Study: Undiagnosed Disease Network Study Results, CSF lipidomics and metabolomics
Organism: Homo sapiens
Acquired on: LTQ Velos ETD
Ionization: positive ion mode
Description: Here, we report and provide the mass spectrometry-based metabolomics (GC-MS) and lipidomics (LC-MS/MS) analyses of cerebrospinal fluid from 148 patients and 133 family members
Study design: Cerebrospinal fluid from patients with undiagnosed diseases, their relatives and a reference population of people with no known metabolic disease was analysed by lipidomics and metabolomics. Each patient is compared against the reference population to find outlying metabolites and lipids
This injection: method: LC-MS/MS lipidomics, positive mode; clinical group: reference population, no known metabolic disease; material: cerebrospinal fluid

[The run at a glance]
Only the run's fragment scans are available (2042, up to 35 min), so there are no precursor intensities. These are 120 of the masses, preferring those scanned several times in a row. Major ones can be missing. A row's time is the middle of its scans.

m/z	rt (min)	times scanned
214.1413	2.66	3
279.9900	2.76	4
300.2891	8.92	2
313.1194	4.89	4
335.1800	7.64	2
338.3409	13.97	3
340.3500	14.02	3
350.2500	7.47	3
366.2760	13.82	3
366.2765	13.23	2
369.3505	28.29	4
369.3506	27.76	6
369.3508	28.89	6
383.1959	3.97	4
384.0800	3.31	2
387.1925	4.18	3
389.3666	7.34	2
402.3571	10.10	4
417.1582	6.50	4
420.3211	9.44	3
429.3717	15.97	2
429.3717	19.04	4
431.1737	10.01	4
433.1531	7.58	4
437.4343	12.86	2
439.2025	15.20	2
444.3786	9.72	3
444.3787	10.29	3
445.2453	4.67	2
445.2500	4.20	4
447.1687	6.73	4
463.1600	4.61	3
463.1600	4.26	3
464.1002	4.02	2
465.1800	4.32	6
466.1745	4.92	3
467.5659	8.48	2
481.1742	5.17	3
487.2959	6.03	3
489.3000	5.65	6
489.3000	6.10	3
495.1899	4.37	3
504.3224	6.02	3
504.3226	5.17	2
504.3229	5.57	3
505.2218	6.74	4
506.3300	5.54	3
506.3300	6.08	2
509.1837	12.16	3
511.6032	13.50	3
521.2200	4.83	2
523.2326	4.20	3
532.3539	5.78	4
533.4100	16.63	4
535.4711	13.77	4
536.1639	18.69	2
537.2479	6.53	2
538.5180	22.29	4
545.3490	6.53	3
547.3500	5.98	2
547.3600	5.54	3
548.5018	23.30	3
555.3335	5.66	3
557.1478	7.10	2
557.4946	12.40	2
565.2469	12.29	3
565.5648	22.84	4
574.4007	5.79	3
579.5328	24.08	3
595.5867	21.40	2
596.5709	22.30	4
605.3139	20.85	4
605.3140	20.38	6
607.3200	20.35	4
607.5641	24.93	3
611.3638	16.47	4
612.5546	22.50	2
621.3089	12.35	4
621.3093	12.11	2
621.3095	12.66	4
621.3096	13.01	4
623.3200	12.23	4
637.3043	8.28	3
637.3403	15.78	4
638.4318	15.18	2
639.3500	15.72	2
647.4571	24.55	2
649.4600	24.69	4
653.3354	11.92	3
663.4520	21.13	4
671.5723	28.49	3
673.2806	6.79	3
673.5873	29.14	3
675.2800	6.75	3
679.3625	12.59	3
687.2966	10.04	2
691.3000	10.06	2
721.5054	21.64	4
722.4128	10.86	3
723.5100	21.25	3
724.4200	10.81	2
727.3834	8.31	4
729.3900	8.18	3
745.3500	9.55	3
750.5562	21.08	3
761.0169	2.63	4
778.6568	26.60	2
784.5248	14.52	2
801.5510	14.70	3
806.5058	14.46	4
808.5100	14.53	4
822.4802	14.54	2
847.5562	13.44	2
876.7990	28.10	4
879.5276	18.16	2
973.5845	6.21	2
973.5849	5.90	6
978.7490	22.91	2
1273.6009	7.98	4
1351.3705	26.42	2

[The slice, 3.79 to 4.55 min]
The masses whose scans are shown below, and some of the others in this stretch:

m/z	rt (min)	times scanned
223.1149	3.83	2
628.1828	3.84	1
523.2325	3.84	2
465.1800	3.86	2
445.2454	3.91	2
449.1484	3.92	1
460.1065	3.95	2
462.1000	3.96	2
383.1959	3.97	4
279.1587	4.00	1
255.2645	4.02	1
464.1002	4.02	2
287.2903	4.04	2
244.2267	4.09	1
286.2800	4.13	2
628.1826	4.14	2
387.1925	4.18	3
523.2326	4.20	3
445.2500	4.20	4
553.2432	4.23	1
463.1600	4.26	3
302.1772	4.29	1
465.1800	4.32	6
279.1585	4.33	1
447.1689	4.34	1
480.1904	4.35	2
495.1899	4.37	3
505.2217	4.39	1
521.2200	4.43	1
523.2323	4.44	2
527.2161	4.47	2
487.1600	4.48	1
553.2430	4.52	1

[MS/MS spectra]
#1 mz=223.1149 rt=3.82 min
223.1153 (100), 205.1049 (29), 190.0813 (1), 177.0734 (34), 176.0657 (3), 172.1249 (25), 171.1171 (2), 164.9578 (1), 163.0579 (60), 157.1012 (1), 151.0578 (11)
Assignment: C13H19OS+; most likely C13H18OS as [M+H]+. No structure assigned. Confidence 0.92. Class: Thiophenols.
Peak formulas, by exact mass: 151.0578 C9H11S+ (loss of C4H8O); 163.0579 C10H11S+ (loss of C3H8O); 172.1249 C13H16+•; 177.0734 C11H13S+ (loss of C2H6O); 205.1049 C13H17S+ (loss of H2O); 223.1153 precursor

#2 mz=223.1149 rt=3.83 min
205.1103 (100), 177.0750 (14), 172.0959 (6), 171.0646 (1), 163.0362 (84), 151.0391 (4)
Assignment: Ion formula C13H19OS+; adduct and structure open. This scan alone may not settle the call. Much of the strong signal is not assigned to this ion.

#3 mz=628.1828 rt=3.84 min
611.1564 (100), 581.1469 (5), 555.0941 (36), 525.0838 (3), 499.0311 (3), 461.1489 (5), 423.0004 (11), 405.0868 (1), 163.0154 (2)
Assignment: Neutral losses: NH3 to 611.1564. Formula candidates: C25H35NNaO16+, score 0.46; C20H39NO19P+, score 0.24.

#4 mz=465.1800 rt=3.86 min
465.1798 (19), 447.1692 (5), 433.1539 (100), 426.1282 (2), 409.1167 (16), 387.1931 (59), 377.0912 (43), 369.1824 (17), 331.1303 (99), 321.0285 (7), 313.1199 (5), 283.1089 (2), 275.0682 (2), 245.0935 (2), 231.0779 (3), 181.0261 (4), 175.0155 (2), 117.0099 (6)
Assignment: Neutral losses: CH4O to 433.1539, C4H8 to 409.1167. Formula candidates: C20H35O8P2+, score 0.33.

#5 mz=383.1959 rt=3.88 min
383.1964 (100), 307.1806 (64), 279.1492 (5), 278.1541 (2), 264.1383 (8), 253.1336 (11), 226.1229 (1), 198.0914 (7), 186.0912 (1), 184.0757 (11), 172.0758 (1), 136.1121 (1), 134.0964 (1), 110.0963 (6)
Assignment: C22H27N2O4+; most likely C22H26N2O4 as [M+H]+. No structure assigned. Confidence 1.00. Class: Quinolines and derivatives.
Peak formulas, by exact mass: 110.0963 C7H12N+; 184.0757 C12H10NO+ (loss of C10H17NO3); 198.0914 C13H12NO+ (loss of C9H15NO3); 253.1336 C16H17N2O+ (loss of C6H10O3); 264.1383 C18H18NO+ (loss of C4H9NO3); 279.1492 C18H19N2O+ (loss of C4H8O3); 307.1806 C20H23N2O+ (loss of C2H4O3); 383.1964 precursor

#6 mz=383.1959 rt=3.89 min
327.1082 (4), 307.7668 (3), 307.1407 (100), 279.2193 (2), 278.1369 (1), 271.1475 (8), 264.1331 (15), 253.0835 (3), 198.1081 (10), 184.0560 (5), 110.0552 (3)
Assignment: Tentative composition C22H27N2O4+. Much of the strong signal is not assigned to this ion.

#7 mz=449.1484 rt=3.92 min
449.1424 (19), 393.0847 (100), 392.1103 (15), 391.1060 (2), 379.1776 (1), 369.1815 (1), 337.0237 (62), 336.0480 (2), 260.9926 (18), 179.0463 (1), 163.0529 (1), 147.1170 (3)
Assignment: Formula candidates: C19H31O8P2+, score 0.29; C20H25N4O6S+, score 0.17; C24H27NaO5P+, score 0.11.

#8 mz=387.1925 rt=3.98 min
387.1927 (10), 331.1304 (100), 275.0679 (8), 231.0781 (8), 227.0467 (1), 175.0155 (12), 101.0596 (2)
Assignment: Neutral losses: C4H8 to 331.1304. Formula candidates: C19H32O6P+, score 0.44.

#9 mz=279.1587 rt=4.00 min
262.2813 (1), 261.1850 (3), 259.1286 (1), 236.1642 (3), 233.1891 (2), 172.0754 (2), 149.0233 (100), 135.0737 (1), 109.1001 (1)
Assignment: C16H23O4+; most likely C16H22O4 as [M+H]+. No structure assigned. This scan alone may not settle the call. Confidence 0.85.
Peak formulas, by exact mass: 149.0233 C8H5O3+ (loss of C8H18O)
Structure candidates for C16H22O4 [M+H]+, most likely first: Dibutyl phthalate, CCCCOC(=O)c1ccccc1C(=O)OCCCC: 31%; Diisobutyl phthalate, CC(C)COC(=O)c1ccccc1C(=O)OCC(C)C: 6%; Octyl hydrogen phthalate, CCCCCCCCOC(=O)c1ccccc1C(=O)O: 4%; none of these: 59%

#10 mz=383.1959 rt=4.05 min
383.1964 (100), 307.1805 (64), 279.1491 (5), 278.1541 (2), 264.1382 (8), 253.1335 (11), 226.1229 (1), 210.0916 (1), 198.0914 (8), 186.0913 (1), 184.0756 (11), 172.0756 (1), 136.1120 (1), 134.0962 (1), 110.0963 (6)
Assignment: C22H27N2O4+; most likely C22H26N2O4 as [M+H]+. No structure assigned. Confidence 1.00. Class: Quinolines and derivatives.
Peak formulas, by exact mass: 110.0963 C7H12N+; 184.0756 C12H10NO+ (loss of C10H17NO3); 198.0914 C13H12NO+ (loss of C9H15NO3); 253.1335 C16H17N2O+ (loss of C6H10O3); 264.1382 C18H18NO+ (loss of C4H9NO3); 279.1491 C18H19N2O+ (loss of C4H8O3); 307.1805 C20H23N2O+ (loss of C2H4O3); 383.1964 precursor

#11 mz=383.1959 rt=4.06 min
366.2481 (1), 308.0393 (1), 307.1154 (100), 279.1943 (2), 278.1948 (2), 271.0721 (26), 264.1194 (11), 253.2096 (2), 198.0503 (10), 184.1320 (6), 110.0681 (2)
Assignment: Ion formula C22H27N2O4+; adduct and structure open. This scan alone may not settle the call. Much of the strong signal is not assigned to this ion.

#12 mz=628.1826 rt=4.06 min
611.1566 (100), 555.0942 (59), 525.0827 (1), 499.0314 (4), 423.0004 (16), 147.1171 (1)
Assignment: Neutral losses: NH3 to 611.1566. Formula candidates: C22H34N3O18+, score 0.46; C25H35NNaO16+, score 0.37; C34H30NO11+, score 0.08.

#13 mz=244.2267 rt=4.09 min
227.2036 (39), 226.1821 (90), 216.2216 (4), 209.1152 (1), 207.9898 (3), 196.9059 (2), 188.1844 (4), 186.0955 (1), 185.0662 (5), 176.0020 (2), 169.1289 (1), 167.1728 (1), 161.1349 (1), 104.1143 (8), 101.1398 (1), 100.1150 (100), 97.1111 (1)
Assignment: Tentative composition C14H30NO2+. Much of the strong signal is not assigned to this ion.

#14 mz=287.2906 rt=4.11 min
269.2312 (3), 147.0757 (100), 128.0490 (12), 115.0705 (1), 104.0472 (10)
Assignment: No confident match or formula.

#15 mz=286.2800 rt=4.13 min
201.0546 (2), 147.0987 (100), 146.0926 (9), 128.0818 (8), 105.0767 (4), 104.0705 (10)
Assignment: Unknown.

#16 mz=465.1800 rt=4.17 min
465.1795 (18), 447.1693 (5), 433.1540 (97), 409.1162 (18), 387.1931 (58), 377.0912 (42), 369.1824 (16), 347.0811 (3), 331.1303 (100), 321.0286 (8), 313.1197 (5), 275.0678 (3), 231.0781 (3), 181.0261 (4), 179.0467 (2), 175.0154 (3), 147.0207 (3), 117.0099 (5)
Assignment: Neutral losses: CH4O to 433.1540. Formula candidates: C20H35O8P2+, score 0.36.

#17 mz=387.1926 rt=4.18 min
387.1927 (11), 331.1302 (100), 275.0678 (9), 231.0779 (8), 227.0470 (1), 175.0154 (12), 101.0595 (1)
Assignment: Neutral losses: C4H8 to 331.1302. Formula candidates: C19H32O6P+, score 0.38. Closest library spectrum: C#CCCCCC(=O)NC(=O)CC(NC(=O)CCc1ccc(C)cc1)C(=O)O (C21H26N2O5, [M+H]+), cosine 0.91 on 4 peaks; too weak to name it.

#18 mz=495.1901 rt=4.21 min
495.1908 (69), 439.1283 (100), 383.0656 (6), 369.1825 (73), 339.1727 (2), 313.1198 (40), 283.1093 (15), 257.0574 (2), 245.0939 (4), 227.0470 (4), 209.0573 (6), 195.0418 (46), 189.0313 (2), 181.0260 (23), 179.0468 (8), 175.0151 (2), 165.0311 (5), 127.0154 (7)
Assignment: Neutral losses: C4H8 to 439.1283. Formula candidates: C21H37O9P2+, score 0.77. The first would be C21H36O9P2 as [M+H]+. Assuming C21H37O9P2+: peaks explained: 439.1283 C17H29O9P2+, 383.0656 C13H21O9P2+, 369.1825 C19H30O5P+, 313.1198 C15H22O5P+, 283.1093 C14H20O4P+, 245.0939 C11H18O4P+, 227.0470 C10H12O4P+, 209.0573 C7H14O5P+, 195.0418 C6H12O5P+, 181.0260 C5H10O5P+, 179.0468 C6H12O4P+, 165.0311 C5H10O4P+, 127.0154 C2H8O4P+.

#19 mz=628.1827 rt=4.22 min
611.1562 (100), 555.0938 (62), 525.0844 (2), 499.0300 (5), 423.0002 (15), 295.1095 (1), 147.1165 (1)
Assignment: Neutral losses: NH3 to 611.1562. Formula candidates: C22H34N3O18+, score 0.48.

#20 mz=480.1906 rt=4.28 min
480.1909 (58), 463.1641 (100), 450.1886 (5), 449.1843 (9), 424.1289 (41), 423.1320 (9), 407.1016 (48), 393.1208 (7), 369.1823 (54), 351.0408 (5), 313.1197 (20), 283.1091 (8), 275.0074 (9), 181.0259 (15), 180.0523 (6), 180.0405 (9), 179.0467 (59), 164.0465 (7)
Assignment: Neutral losses: NH3 to 463.1641, C4H8 to 424.1289.

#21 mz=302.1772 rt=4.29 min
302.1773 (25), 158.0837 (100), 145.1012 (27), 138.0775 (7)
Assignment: C16H21FN5+; most likely C16H20FN5 as [M+H]+. No structure assigned. Confidence 0.71.
Peak formulas, by exact mass: 138.0775 C5H8N5+ (loss of C11H13F); 145.1012 C11H13+ (loss of C5H8FN5); 158.0837 C5H9FN5+ (loss of C11H12); 302.1773 precursor
Structure candidates for C16H20FN5 [M+H]+, most likely first: Indaziflam, Cc1ccc2c(c1)C(Nc1nc(N)nc(C(C)F)n1)C(C)C2: 31%; none of these: 69%

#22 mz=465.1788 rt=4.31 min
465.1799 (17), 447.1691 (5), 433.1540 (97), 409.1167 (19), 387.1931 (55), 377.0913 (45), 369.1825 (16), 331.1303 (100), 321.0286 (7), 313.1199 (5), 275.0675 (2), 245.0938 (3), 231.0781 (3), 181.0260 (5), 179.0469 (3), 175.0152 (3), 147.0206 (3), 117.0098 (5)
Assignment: Neutral losses: CH4O to 433.1540, C4H8 to 409.1167. Formula candidates: C20H35O8P2+, score 0.58. The first would be C20H34O8P2 as [M+H]+. Assuming C20H35O8P2+: assigned product ions: 447.1691 C20H33O7P2+, 433.1540 C19H31O7P2+, 409.1167 C16H27O8P2+, 377.0913 C15H23O7P2+, 369.1825 C19H30O5P+, 321.0286 C11H15O7P2+, 313.1199 C15H22O5P+, 181.0260 C5H10O5P+.

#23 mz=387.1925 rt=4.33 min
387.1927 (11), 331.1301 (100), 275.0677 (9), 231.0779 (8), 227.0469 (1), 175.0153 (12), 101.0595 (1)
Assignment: Neutral losses: C4H8 to 331.1301. Formula candidates: C19H32O6P+, score 0.47. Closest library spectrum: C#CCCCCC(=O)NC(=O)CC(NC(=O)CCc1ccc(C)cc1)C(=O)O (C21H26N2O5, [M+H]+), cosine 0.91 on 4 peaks; too weak to name it.

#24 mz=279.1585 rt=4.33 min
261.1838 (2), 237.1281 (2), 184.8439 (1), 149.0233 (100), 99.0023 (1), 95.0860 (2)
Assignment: [M+H]+ of C16H22O4; a weak lead is Dibutyl phthalate, CCCCOC(=O)c1ccccc1C(=O)OCCCC or something close to it. Confidence 0.52. Class: Benzene and substituted derivatives.
Peak formulas, by exact mass: 149.0233 C8H5O3+ (loss of C8H18O)

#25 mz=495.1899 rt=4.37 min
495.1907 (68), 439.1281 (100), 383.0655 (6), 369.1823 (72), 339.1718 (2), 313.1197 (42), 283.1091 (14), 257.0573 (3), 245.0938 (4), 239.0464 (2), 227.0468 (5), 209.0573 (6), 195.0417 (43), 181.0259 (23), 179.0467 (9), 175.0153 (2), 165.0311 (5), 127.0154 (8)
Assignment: Neutral losses: C4H8 to 439.1281. Formula candidates: C21H37O9P2+, score 0.78. The first would be C21H36O9P2 as [M+H]+. Assuming C21H37O9P2+: assigned product ions: 439.1281 C17H29O9P2+, 383.0655 C13H21O9P2+, 369.1823 C19H30O5P+, 313.1197 C15H22O5P+, 283.1091 C14H20O4P+, 227.0468 C10H12O4P+, 209.0573 C7H14O5P+, 195.0417 C6H12O5P+, 181.0259 C5H10O5P+, 179.0467 C6H12O4P+, 165.0311 C5H10O4P+, 127.0154 C2H8O4P+.

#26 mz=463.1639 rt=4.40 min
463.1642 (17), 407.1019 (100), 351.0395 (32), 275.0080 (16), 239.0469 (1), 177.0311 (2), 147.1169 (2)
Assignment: Neutral losses: C4H8 to 407.1019. Formula candidates: C20H33O8P2+, score 0.35.

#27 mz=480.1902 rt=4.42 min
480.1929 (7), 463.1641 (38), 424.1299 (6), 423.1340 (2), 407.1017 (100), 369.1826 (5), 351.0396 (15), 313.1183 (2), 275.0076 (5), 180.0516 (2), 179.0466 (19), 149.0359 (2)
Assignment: Neutral losses: NH3 to 463.1641.

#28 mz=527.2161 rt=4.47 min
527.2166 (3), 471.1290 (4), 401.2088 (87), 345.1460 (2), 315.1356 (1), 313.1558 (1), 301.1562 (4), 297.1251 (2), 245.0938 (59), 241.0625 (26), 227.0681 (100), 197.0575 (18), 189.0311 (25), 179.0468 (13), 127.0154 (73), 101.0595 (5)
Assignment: C22H41O10P2+; most likely C22H40O10P2 as [M+H]+. No structure assigned. Confidence 0.81.
Peak formulas, by exact mass: 101.0595 C5H9O2+; 127.0154 C2H8O4P+; 179.0468 C6H12O4P+; 189.0311 C7H10O4P+; 197.0575 C6H14O5P+; 227.0681 C7H16O6P+; 241.0625 C11H14O4P+; 245.0938 C11H18O4P+; 401.2088 C20H34O6P+ (loss of C2H7O4P); 527.2166 precursor
Structure candidates for C22H40O10P2 [M+H]+, most likely first: COP(=O)(OC)OCC(CO)(CO)COP(=O)(OC)Oc1ccc(C(C)(C)C)cc1C(C)(C)C (in silico): 14%; none of these: 86%

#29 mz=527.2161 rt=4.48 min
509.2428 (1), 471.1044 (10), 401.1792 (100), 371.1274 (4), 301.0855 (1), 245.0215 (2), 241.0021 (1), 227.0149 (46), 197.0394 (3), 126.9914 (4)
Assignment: Tentative composition C22H41O10P2+. This scan alone may not settle the call.

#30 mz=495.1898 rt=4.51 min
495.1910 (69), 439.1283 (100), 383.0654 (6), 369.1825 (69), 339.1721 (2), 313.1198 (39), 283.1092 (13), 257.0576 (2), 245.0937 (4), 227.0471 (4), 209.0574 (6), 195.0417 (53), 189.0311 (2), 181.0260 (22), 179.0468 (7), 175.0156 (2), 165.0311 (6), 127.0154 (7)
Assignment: Neutral losses: C4H8 to 439.1283. Formula candidates: C21H37O9P2+, score 0.78. The first would be C21H36O9P2 as [M+H]+. Assuming C21H37O9P2+: peaks explained: 439.1283 C17H29O9P2+, 383.0654 C13H21O9P2+, 369.1825 C19H30O5P+, 313.1198 C15H22O5P+, 283.1092 C14H20O4P+, 245.0937 C11H18O4P+, 209.0574 C7H14O5P+, 195.0417 C6H12O5P+, 181.0260 C5H10O5P+, 179.0468 C6H12O4P+, 165.0311 C5H10O4P+, 127.0154 C2H8O4P+.

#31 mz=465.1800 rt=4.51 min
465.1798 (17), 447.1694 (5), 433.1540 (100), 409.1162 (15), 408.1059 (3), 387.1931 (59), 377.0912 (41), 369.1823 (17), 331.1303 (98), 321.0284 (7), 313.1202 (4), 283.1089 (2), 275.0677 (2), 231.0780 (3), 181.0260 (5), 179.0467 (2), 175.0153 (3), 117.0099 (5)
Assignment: Neutral losses: CH4O to 433.1540. Formula candidates: C20H35O8P2+, score 0.36.

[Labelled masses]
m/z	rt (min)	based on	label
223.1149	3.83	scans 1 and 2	probably C13H18OS [M+H]+
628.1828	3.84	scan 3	unknown
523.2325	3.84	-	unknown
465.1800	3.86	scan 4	unknown
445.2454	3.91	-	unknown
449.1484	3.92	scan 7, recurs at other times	unknown (perhaps background, or a peak's tail)
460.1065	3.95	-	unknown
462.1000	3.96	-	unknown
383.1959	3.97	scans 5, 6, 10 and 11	probably C22H26N2O4 [M+H]+
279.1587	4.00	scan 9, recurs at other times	probably C16H22O4 [M+H]+ (perhaps background, or a peak's tail)
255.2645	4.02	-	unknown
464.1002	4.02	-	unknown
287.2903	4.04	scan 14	unknown
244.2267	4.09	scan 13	tentatively C14H30NO2+ (the spectrum may be mixed)
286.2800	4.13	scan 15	unknown
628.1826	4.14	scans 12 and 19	unknown
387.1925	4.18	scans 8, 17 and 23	unknown
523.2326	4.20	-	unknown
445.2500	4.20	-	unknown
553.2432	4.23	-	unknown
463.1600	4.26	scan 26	unknown
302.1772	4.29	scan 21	probably C16H20FN5 [M+H]+
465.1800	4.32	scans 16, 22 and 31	unknown
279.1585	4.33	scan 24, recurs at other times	tentatively Dibutyl phthalate or an isomer, C16H22O4 [M+H]+, usually a lab contaminant (perhaps background, or a peak's tail)
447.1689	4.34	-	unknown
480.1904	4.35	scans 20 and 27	unknown
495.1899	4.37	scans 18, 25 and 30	unknown
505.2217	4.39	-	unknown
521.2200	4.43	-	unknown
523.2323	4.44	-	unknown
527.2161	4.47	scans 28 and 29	probably C22H40O10P2 [M+H]+
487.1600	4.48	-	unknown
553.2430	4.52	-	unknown